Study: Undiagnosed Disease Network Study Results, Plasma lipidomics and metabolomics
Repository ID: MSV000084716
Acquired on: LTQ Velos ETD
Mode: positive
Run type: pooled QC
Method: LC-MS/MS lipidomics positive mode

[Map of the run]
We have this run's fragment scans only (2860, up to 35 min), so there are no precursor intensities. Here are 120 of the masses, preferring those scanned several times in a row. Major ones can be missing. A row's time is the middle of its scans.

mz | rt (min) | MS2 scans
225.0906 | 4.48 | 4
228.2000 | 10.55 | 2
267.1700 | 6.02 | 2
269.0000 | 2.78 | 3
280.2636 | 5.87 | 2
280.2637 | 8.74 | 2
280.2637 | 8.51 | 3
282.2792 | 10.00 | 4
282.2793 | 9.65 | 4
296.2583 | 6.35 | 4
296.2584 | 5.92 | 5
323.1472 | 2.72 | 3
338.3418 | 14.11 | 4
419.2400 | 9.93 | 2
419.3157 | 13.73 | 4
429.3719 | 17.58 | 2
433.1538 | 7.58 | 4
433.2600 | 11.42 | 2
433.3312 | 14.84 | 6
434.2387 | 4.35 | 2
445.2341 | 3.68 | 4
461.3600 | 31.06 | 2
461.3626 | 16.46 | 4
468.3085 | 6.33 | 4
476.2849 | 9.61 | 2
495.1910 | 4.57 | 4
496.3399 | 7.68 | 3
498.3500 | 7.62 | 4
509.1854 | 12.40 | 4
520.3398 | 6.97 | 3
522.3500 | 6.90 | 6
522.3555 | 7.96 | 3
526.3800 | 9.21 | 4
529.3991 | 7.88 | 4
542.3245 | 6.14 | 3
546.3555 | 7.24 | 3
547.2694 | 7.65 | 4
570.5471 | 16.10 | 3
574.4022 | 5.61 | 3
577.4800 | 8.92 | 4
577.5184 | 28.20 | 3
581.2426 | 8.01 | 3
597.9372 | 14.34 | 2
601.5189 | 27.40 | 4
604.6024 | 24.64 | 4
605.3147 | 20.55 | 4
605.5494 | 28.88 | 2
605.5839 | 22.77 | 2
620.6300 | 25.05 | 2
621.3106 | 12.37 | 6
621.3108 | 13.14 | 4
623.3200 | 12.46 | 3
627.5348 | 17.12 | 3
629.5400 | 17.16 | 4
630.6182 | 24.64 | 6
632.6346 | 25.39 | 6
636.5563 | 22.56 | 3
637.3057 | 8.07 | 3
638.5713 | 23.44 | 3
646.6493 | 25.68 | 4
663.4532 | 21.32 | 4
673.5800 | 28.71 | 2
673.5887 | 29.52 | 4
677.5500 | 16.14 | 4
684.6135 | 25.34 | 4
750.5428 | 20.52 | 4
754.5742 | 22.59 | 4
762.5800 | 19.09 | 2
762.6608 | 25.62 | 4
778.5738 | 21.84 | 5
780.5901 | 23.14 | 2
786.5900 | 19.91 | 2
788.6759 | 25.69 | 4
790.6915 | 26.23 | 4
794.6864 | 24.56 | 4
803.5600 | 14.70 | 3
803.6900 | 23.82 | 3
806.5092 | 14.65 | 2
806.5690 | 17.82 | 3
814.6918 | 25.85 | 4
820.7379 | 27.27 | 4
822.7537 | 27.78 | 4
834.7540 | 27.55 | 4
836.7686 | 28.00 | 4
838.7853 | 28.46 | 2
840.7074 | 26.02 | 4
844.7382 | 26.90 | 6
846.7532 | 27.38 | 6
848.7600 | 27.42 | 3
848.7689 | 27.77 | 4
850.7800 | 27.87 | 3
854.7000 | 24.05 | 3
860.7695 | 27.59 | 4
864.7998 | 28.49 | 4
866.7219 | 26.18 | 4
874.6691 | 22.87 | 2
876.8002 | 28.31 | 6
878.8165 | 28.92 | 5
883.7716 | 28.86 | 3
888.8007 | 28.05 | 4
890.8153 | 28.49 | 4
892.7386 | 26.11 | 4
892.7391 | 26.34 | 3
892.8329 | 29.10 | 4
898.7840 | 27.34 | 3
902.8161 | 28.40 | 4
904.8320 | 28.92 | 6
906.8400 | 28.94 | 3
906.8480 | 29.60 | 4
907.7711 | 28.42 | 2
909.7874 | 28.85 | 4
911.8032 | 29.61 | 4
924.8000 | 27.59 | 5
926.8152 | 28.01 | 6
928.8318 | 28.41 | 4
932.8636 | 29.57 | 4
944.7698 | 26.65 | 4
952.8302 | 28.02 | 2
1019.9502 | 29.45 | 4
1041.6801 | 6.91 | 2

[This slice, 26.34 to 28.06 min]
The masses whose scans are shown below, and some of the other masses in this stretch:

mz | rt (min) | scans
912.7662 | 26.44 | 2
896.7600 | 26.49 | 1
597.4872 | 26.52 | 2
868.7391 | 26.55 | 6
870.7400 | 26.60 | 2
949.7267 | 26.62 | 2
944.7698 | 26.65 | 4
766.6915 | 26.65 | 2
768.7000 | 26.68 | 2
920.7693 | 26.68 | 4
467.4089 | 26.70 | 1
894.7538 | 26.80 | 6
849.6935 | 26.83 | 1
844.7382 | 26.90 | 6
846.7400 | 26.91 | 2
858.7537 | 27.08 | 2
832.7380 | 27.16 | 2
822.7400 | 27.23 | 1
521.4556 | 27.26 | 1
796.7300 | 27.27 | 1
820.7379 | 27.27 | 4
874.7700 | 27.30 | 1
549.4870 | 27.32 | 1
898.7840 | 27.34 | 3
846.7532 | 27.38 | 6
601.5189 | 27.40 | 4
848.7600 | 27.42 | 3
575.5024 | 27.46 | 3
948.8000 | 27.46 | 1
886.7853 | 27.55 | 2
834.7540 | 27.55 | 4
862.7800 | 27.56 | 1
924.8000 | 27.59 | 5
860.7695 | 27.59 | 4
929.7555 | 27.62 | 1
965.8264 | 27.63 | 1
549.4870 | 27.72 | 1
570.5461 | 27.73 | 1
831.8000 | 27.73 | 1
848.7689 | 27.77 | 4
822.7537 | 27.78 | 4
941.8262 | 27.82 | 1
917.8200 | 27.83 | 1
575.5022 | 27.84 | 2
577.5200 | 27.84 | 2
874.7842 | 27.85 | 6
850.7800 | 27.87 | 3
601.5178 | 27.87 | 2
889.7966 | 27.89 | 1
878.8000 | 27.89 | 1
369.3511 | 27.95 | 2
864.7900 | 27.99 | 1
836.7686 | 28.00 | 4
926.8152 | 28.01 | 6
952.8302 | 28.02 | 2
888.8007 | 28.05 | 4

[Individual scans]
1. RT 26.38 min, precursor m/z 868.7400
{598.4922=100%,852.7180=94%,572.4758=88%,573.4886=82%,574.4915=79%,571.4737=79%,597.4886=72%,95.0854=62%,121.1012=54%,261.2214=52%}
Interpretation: Lipid: TG 52:6 (C55H94O6, [M+NH4]+). Only the total of carbons and double bonds is known.
Peak assignments:
  95.0854 C7H11+
  121.1012 C9H13+
  261.2214 C18H29O+
  571.4737 C37H63O4+
  573.4886 C37H65O4+
  597.4886 C39H65O4+
  852.7180 C55H96O6+•

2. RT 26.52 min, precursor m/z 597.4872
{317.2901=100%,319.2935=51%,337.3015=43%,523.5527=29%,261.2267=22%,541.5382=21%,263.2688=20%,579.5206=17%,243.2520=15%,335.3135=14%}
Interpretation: Best ion formula, uncertain: C39H65O4+. A better scan would help confirm this.

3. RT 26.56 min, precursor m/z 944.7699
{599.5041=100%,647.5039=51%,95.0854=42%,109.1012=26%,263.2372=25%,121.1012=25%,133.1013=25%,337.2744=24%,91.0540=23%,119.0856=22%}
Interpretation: triacylglycerol; TG 58:10; C61H98O6; [M+NH4]+. Only the total of carbons and double bonds is known.
Peak assignments:
  91.0540 C7H7+
  95.0854 C7H11+
  109.1012 C8H13+
  119.0856 C9H11+
  121.1012 C9H13+
  133.1013 C10H13+
  263.2372 C18H31O+
  337.2744 C21H37O3+
  599.5041 C39H67O4+
  647.5039 C43H67O4+

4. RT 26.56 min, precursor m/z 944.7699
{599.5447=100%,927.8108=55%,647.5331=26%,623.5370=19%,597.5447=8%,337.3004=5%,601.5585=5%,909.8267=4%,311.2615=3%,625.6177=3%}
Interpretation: Best ion formula, uncertain: C61H102NO6+.
Peak assignments:
  597.5447 C37H73O5+
  599.5447 C43H69N+•
  623.5370 C42H71O3+

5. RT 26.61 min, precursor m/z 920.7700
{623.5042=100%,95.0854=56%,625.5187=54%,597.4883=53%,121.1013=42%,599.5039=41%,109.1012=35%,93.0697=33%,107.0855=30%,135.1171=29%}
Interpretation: triacylglycerol; TG 56:8; C59H98O6; [M+NH4]+. Only the total of carbons and double bonds is known.
Peak assignments:
  93.0697 C7H9+
  95.0854 C7H11+
  107.0855 C8H11+
  109.1012 C8H13+
  121.1013 C9H13+
  135.1171 C10H15+
  597.4883 C39H65O4+
  599.5039 C39H67O4+
  623.5042 C41H67O4+
  625.5187 C41H69O4+

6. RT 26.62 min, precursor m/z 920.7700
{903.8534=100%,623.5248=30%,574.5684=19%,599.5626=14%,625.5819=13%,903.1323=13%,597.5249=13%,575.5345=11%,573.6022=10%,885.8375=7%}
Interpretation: Best ion formula, uncertain: C59H102NO6+. Much of the strong signal is not assigned to this ion.

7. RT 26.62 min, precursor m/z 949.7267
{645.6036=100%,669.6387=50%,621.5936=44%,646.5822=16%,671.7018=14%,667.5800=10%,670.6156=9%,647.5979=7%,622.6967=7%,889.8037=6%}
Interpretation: Comes out with scan 3, and together they fit one molecule, C61H98O6, as [M+NH4]+ there and [M+Na]+ here. That would make the ion C61H98NaO6+.
Peak assignments:
  621.5936 C42H78NaO+
  645.6036 C39H81O6+
  669.6387 C42H85O5+

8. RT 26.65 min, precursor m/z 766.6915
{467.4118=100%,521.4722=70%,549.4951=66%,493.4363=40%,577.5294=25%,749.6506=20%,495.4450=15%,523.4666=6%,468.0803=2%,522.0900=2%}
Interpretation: C47H92NO6+; most likely C47H88O6 as [M+NH4]+. No structure assigned.

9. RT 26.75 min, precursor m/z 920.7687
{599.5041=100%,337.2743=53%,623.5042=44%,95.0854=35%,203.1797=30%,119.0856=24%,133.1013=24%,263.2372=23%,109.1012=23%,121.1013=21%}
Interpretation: [M+NH4]+ of TG 56:8, C59H98O6 (rule-based lipid annotation). Only the total of carbons and double bonds is known.
Peak assignments:
  95.0854 C7H11+
  109.1012 C8H13+
  119.0856 C9H11+
  121.1013 C9H13+
  133.1013 C10H13+
  203.1797 C15H23+
  263.2372 C18H31O+
  337.2743 C21H37O3+
  599.5041 C39H67O4+
  623.5042 C41H67O4+

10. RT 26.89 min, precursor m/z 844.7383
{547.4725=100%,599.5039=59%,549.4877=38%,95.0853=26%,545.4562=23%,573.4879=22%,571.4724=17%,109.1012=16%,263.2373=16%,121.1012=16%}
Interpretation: Level 3: TG 50:4 | C53H94O6 | [M+NH4]+. Only the total of carbons and double bonds is known.
Peak assignments:
  95.0853 C7H11+
  109.1012 C8H13+
  121.1012 C9H13+
  263.2373 C18H31O+
  545.4562 C35H61O4+
  547.4725 C35H63O4+
  549.4877 C35H65O4+
  571.4724 C37H63O4+
  573.4879 C37H65O4+
  599.5039 C39H67O4+

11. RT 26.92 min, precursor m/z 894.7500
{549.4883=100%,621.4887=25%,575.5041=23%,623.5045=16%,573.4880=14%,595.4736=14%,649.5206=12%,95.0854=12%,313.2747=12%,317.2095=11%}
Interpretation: Level 3: TG 54:7 | C57H96O6 | [M+NH4]+. Sum composition; the individual chains are not resolved.
Peak assignments:
  95.0854 C7H11+
  313.2747 C19H37O3+
  549.4883 C35H65O4+
  573.4880 C37H65O4+
  575.5041 C37H67O4+
  595.4736 C39H63O4+
  621.4887 C41H65O4+
  623.5045 C41H67O4+
  649.5206 C43H69O4+

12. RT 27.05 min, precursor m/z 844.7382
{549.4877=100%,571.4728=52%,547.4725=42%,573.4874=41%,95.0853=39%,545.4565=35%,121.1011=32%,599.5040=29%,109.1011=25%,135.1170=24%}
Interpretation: Lipid: TG 50:4 (C53H94O6, [M+NH4]+).
Peak assignments:
  95.0853 C7H11+
  109.1011 C8H13+
  121.1011 C9H13+
  135.1170 C10H15+
  545.4565 C35H61O4+
  547.4725 C35H63O4+
  549.4877 C35H65O4+
  571.4728 C37H63O4+
  573.4874 C37H65O4+
  599.5040 C39H67O4+

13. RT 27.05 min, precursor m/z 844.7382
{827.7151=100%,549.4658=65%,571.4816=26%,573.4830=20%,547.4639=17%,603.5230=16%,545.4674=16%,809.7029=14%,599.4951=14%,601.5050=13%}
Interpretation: The ion is C53H98NO6+.
Peak assignments:
  601.5050 C38H67NO4+•
  603.5230 C38H69NO4+•
  809.7029 C53H93O5+
  827.7151 C53H95O6+

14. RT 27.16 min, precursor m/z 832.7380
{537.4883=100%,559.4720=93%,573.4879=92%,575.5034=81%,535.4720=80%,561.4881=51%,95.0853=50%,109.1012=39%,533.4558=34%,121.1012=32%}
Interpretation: Lipid: TG 49:3 (C52H94O6, [M+NH4]+).
Peak assignments:
  95.0853 C7H11+
  109.1012 C8H13+
  121.1012 C9H13+
  533.4558 C34H61O4+
  535.4720 C34H63O4+
  537.4883 C34H65O4+
  559.4720 C36H63O4+
  561.4881 C36H65O4+
  573.4879 C37H65O4+
  575.5034 C37H67O4+

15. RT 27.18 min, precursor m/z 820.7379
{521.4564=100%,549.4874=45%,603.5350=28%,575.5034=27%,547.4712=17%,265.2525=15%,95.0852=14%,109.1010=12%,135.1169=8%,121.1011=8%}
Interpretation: [M+NH4]+ of TG 48:2, C51H94O6 (rule-based lipid annotation).
Peak assignments:
  95.0852 C7H11+
  109.1010 C8H13+
  121.1011 C9H13+
  135.1169 C10H15+
  265.2525 C18H33O+
  521.4564 C33H61O4+
  547.4712 C35H63O4+
  549.4874 C35H65O4+
  575.5034 C37H67O4+
  603.5350 C39H71O4+

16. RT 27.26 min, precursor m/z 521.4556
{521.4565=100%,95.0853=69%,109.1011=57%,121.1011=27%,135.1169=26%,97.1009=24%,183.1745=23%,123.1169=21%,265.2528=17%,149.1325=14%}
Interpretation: C33H61O4+; most likely C33H62O5 as [M+H-H2O]+. No structure assigned.
Peak assignments:
  95.0853 C7H11+
  97.1009 C7H13+
  109.1011 C8H13+
  121.1011 C9H13+
  123.1169 C9H15+
  135.1169 C10H15+
  149.1325 C11H17+
  183.1745 C12H23O+
  265.2528 C18H33O+
  521.4565 C33H61O4+ (precursor)

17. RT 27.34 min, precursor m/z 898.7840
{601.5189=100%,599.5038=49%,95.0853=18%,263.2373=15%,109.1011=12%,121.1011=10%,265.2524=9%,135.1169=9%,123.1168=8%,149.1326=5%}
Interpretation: Lipid: TG 54:5 (C57H100O6, [M+NH4]+). Sum composition; the individual chains are not resolved.
Peak assignments:
  95.0853 C7H11+
  109.1011 C8H13+
  121.1011 C9H13+
  123.1168 C9H15+
  135.1169 C10H15+
  149.1326 C11H17+
  263.2373 C18H31O+
  265.2524 C18H33O+
  599.5038 C39H67O4+
  601.5189 C39H69O4+

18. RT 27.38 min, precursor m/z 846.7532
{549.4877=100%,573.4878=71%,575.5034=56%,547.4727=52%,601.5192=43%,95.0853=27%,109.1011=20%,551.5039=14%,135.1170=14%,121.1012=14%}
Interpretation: triacylglycerol; TG 50:3; C53H96O6; [M+NH4]+.
Peak assignments:
  95.0853 C7H11+
  109.1011 C8H13+
  121.1012 C9H13+
  135.1170 C10H15+
  547.4727 C35H63O4+
  549.4877 C35H65O4+
  551.5039 C35H67O4+
  573.4878 C37H65O4+
  575.5034 C37H67O4+
  601.5192 C39H69O4+

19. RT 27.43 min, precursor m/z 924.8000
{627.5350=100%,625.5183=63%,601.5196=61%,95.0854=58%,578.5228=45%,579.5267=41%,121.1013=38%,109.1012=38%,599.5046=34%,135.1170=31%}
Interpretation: Lipid: TG 56:6 (C59H102O6, [M+NH4]+).
Peak assignments:
  95.0854 C7H11+
  109.1012 C8H13+
  121.1013 C9H13+
  135.1170 C10H15+
  599.5046 C39H67O4+
  601.5196 C39H69O4+
  625.5183 C41H69O4+
  627.5350 C41H71O4+

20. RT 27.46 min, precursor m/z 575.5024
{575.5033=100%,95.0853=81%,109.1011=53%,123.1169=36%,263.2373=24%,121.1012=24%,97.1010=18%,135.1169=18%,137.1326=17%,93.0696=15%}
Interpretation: The ion is C37H67O4+.
Peak assignments:
  93.0696 C7H9+
  95.0853 C7H11+
  97.1010 C7H13+
  109.1011 C8H13+
  121.1012 C9H13+
  123.1169 C9H15+
  135.1169 C10H15+
  137.1326 C10H17+
  263.2373 C18H31O+
  575.5033 C37H67O4+ (precursor)

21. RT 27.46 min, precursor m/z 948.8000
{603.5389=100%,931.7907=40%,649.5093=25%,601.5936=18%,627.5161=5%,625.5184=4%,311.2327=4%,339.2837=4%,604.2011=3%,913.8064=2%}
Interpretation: The ion is C61H106NO6+. Class: Glycerolipids.
Peak assignments:
  601.5936 C41H77O2+
  603.5389 C42H69NO+•
  625.5184 C41H69O4+
  649.5093 C42H67NO4+•

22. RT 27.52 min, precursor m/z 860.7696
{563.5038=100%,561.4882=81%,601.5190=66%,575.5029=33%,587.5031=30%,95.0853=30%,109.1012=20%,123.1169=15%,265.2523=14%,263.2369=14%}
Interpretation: [M+NH4]+ of TG 51:3, C54H98O6 (rule-based lipid annotation). Only the total of carbons and double bonds is known.
Peak assignments:
  95.0853 C7H11+
  109.1012 C8H13+
  123.1169 C9H15+
  263.2369 C18H31O+
  265.2523 C18H33O+
  561.4882 C36H65O4+
  563.5038 C36H67O4+
  575.5029 C37H67O4+
  587.5031 C38H67O4+
  601.5190 C39H69O4+

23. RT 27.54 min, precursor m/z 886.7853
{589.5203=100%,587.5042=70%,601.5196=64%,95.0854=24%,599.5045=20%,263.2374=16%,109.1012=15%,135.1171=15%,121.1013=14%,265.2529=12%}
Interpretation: [M+NH4]+ of TG 53:4, C56H100O6 (rule-based lipid annotation).
Peak assignments:
  95.0854 C7H11+
  109.1012 C8H13+
  121.1013 C9H13+
  135.1171 C10H15+
  263.2374 C18H31O+
  265.2529 C18H33O+
  587.5042 C38H67O4+
  589.5203 C38H69O4+
  599.5045 C39H67O4+
  601.5196 C39H69O4+

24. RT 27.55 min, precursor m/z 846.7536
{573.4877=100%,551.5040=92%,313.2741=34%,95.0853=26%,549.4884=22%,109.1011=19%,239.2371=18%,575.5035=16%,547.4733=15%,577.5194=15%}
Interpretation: Lipid: TG 50:3 (C53H96O6, [M+NH4]+).
Peak assignments:
  95.0853 C7H11+
  109.1011 C8H13+
  239.2371 C16H31O+
  313.2741 C19H37O3+
  547.4733 C35H63O4+
  549.4884 C35H65O4+
  551.5040 C35H67O4+
  573.4877 C37H65O4+
  575.5035 C37H67O4+
  577.5194 C37H69O4+

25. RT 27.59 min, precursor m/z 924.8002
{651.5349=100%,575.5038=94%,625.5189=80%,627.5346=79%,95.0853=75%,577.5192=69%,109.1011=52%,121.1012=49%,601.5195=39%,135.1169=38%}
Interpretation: triacylglycerol; TG 56:6; C59H102O6; [M+NH4]+.
Peak assignments:
  95.0853 C7H11+
  109.1011 C8H13+
  121.1012 C9H13+
  135.1169 C10H15+
  575.5038 C37H67O4+
  577.5192 C37H69O4+
  601.5195 C39H69O4+
  625.5189 C41H69O4+
  627.5346 C41H71O4+
  651.5349 C43H71O4+

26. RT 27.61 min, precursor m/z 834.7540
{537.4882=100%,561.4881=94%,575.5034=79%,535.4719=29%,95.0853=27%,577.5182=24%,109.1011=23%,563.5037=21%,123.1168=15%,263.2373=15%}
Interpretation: [M+NH4]+ of TG 49:2, C52H96O6 (rule-based lipid annotation).
Peak assignments:
  95.0853 C7H11+
  109.1011 C8H13+
  123.1168 C9H15+
  263.2373 C18H31O+
  535.4719 C34H63O4+
  537.4882 C34H65O4+
  561.4881 C36H65O4+
  563.5037 C36H67O4+
  575.5034 C37H67O4+
  577.5182 C37H69O4+

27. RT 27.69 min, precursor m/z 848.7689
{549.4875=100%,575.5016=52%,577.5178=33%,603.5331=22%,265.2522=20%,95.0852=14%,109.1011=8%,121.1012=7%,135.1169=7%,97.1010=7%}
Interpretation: Level 3: TG 50:2 | C53H98O6 | [M+NH4]+.
Peak assignments:
  95.0852 C7H11+
  97.1010 C7H13+
  109.1011 C8H13+
  121.1012 C9H13+
  135.1169 C10H15+
  265.2522 C18H33O+
  549.4875 C35H65O4+
  575.5016 C37H67O4+
  577.5178 C37H69O4+
  603.5331 C39H71O4+

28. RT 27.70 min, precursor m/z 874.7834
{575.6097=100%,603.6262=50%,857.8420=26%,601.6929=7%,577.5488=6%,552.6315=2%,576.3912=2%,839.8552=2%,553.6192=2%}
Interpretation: Best ion formula, uncertain: C55H104NO6+. A better scan would help confirm this.

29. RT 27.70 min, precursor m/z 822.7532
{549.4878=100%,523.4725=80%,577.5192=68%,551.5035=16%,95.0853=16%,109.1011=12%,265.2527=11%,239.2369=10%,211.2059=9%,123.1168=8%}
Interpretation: [M+NH4]+ of TG 48:1, C51H96O6 (rule-based lipid annotation). Only the total of carbons and double bonds is known.
Peak assignments:
  95.0853 C7H11+
  109.1011 C8H13+
  123.1168 C9H15+
  211.2059 C14H27O+
  239.2369 C16H31O+
  265.2527 C18H33O+
  523.4725 C33H63O4+
  549.4878 C35H65O4+
  551.5035 C35H67O4+
  577.5192 C37H69O4+

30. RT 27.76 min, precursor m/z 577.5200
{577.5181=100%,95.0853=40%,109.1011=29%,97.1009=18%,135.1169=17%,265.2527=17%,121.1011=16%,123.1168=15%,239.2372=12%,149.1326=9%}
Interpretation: The ion is C37H69O4+. Class: Glycerolipids.
Peak assignments:
  95.0853 C7H11+
  97.1009 C7H13+
  109.1011 C8H13+
  121.1011 C9H13+
  123.1168 C9H15+
  135.1169 C10H15+
  149.1326 C11H17+
  239.2372 C16H31O+
  265.2527 C18H33O+
  577.5181 C37H69O4+ (precursor)

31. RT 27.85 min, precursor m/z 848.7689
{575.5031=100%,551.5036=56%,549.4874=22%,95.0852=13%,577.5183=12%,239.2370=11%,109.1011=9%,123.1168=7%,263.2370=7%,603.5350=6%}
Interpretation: Level 3: TG 50:2 | C53H98O6 | [M+NH4]+. Sum composition; the individual chains are not resolved.
Peak assignments:
  95.0852 C7H11+
  109.1011 C8H13+
  123.1168 C9H15+
  239.2370 C16H31O+
  263.2370 C18H31O+
  549.4874 C35H65O4+
  551.5036 C35H67O4+
  575.5031 C37H67O4+
  577.5183 C37H69O4+
  603.5350 C39H71O4+

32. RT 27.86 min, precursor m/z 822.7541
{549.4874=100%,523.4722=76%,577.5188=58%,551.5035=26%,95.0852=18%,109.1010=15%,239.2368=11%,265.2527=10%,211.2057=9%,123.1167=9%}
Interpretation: [M+NH4]+ of TG 48:1, C51H96O6 (rule-based lipid annotation).
Peak assignments:
  95.0852 C7H11+
  109.1010 C8H13+
  123.1167 C9H15+
  211.2057 C14H27O+
  239.2368 C16H31O+
  265.2527 C18H33O+
  523.4722 C33H63O4+
  549.4874 C35H65O4+
  551.5035 C35H67O4+
  577.5188 C37H69O4+

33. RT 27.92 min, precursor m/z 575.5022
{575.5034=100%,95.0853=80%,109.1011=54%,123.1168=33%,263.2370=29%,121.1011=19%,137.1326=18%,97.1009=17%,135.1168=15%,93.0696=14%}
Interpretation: C37H67O4+; most likely C37H68O5 as [M+H-H2O]+. No structure assigned.
Peak assignments:
  93.0696 C7H9+
  95.0853 C7H11+
  97.1009 C7H13+
  109.1011 C8H13+
  121.1011 C9H13+
  123.1168 C9H15+
  135.1168 C10H15+
  137.1326 C10H17+
  263.2370 C18H31O+
  575.5034 C37H67O4+ (precursor)

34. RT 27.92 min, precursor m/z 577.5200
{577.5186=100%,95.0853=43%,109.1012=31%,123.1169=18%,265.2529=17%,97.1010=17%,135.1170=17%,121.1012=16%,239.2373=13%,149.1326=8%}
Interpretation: The ion is C37H69O4+.
Peak assignments:
  95.0853 C7H11+
  97.1010 C7H13+
  109.1012 C8H13+
  121.1012 C9H13+
  123.1169 C9H15+
  135.1170 C10H15+
  149.1326 C11H17+
  239.2373 C16H31O+
  265.2529 C18H33O+
  577.5186 C37H69O4+ (precursor)

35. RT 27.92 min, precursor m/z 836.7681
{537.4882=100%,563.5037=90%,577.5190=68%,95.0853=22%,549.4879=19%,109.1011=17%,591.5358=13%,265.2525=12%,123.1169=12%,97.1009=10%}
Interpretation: Level 3: TG 49:1 | C52H98O6 | [M+NH4]+.
Peak assignments:
  95.0853 C7H11+
  97.1009 C7H13+
  109.1011 C8H13+
  123.1169 C9H15+
  265.2525 C18H33O+
  537.4882 C34H65O4+
  549.4879 C35H65O4+
  563.5037 C36H67O4+
  577.5190 C37H69O4+
  591.5358 C38H71O4+

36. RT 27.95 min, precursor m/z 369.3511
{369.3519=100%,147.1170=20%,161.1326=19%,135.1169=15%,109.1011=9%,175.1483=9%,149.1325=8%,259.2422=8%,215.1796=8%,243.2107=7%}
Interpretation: The ion is C27H45+.
Peak assignments:
  109.1011 C8H13+
  135.1169 C10H15+
  147.1170 C11H15+
  149.1325 C11H17+
  161.1326 C12H17+
  175.1483 C13H19+
  215.1796 C16H23+
  243.2107 C18H27+
  259.2422 C19H31+
  369.3519 C27H45+ (precursor)

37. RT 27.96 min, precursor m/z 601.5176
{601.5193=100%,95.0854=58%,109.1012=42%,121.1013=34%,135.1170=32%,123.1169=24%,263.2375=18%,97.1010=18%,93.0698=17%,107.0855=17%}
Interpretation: C39H69O4+; most likely C39H70O5 as [M+H-H2O]+. No structure assigned.
Peak assignments:
  93.0698 C7H9+
  95.0854 C7H11+
  97.1010 C7H13+
  107.0855 C8H11+
  109.1012 C8H13+
  121.1013 C9H13+
  123.1169 C9H15+
  135.1170 C10H15+
  263.2375 C18H31O+
  601.5193 C39H69O4+ (precursor)

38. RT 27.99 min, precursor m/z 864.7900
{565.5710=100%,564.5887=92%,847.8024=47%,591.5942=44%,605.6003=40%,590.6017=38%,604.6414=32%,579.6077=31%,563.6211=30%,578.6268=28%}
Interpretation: Best ion formula, uncertain: C54H104NO6+. What was isolated is the M+2 isotope of that ion.

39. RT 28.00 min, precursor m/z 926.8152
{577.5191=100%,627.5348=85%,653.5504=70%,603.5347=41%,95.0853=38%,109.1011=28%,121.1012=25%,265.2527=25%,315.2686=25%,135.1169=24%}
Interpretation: Lipid: TG 56:5 (C59H104O6, [M+NH4]+). Only the total of carbons and double bonds is known.
Peak assignments:
  95.0853 C7H11+
  109.1011 C8H13+
  121.1012 C9H13+
  135.1169 C10H15+
  265.2527 C18H33O+
  315.2686 C22H35O+
  577.5191 C37H69O4+
  603.5347 C39H71O4+
  627.5348 C41H71O4+
  653.5504 C43H73O4+

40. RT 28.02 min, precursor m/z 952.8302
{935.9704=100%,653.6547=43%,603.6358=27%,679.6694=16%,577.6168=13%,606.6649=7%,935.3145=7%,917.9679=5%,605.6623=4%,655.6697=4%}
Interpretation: The ion is C61H110NO6+. A better scan would help confirm this. Much of the strong signal is not assigned to this ion.

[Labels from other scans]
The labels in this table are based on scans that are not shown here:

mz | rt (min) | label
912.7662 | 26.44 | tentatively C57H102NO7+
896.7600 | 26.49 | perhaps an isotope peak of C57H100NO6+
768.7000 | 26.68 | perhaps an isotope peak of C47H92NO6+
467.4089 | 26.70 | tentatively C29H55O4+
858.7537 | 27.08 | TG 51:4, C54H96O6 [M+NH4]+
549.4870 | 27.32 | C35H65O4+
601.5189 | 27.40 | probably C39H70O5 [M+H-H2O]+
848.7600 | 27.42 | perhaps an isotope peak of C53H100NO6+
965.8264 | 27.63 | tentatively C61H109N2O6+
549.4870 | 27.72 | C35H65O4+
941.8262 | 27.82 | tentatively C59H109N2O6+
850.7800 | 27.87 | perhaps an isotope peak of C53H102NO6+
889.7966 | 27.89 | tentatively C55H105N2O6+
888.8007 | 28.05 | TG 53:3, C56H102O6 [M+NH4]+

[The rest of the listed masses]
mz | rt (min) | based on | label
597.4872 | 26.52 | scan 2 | tentatively C39H65O4+
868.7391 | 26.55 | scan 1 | TG 52:6, C55H94O6 [M+NH4]+
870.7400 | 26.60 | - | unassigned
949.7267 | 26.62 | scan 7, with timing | probably [M+Na]+ of the molecule that gives 944.7698 (TG 58:10)
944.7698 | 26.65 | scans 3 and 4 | TG 58:10, C61H98O6 [M+NH4]+
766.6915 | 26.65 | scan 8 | probably C47H88O6 [M+NH4]+
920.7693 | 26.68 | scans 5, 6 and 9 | TG 56:8, C59H98O6 [M+NH4]+
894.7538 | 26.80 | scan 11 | TG 54:7, C57H96O6 [M+NH4]+
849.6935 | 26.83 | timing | probably [M+Na]+ of the molecule that gives 844.7382 (TG 50:4)
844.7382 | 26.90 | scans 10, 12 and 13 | TG 50:4, C53H94O6 [M+NH4]+
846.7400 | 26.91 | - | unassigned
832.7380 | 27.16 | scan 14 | TG 49:3, C52H94O6 [M+NH4]+
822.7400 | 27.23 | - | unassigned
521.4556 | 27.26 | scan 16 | probably C33H62O5 [M+H-H2O]+
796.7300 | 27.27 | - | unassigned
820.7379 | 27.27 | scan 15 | TG 48:2, C51H94O6 [M+NH4]+
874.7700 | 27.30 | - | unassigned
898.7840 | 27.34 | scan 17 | TG 54:5, C57H100O6 [M+NH4]+
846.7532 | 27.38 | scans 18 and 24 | TG 50:3, C53H96O6 [M+NH4]+
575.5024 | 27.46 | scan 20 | C37H67O4+
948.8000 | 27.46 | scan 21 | C61H106NO6+
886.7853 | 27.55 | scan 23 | TG 53:4, C56H100O6 [M+NH4]+
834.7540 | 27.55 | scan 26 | TG 49:2, C52H96O6 [M+NH4]+
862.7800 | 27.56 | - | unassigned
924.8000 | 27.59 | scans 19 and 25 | TG 56:6, C59H102O6 [M+NH4]+
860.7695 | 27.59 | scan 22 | TG 51:3, C54H98O6 [M+NH4]+
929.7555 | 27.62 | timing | probably [M+Na]+ of the molecule that gives 924.8000 (TG 56:6)
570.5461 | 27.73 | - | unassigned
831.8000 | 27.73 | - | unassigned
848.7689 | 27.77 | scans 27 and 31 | TG 50:2, C53H98O6 [M+NH4]+
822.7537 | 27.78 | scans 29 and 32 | TG 48:1, C51H96O6 [M+NH4]+
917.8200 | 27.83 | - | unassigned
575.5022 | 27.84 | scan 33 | probably C37H68O5 [M+H-H2O]+
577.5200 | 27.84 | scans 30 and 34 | C37H69O4+
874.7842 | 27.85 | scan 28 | tentatively C55H104NO6+
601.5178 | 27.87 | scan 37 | probably C39H70O5 [M+H-H2O]+
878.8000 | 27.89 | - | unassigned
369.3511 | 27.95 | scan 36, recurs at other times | C27H45+ (perhaps background, or a peak's tail)
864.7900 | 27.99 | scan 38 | perhaps an isotope peak of C54H104NO6+
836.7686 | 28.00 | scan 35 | TG 49:1, C52H98O6 [M+NH4]+
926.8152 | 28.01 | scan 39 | TG 56:5, C59H104O6 [M+NH4]+
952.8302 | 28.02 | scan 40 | probably C61H110NO6+ (the spectrum may be mixed)

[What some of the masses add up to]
- At 26.65 min, 2 masses probably come from one molecule, TG 58:10 (C61H98O6): 944.7698 [M+NH4]+ and 949.7267 [M+Na]+.
- At 26.90 min, 2 masses probably come from one molecule, TG 50:4 (C53H94O6): 844.7382 [M+NH4]+ and 849.6935 [M+Na]+.
- At 27.59 min, 2 masses probably come from one molecule, TG 56:6 (C59H102O6): 924.8000 [M+NH4]+ and 929.7555 [M+Na]+.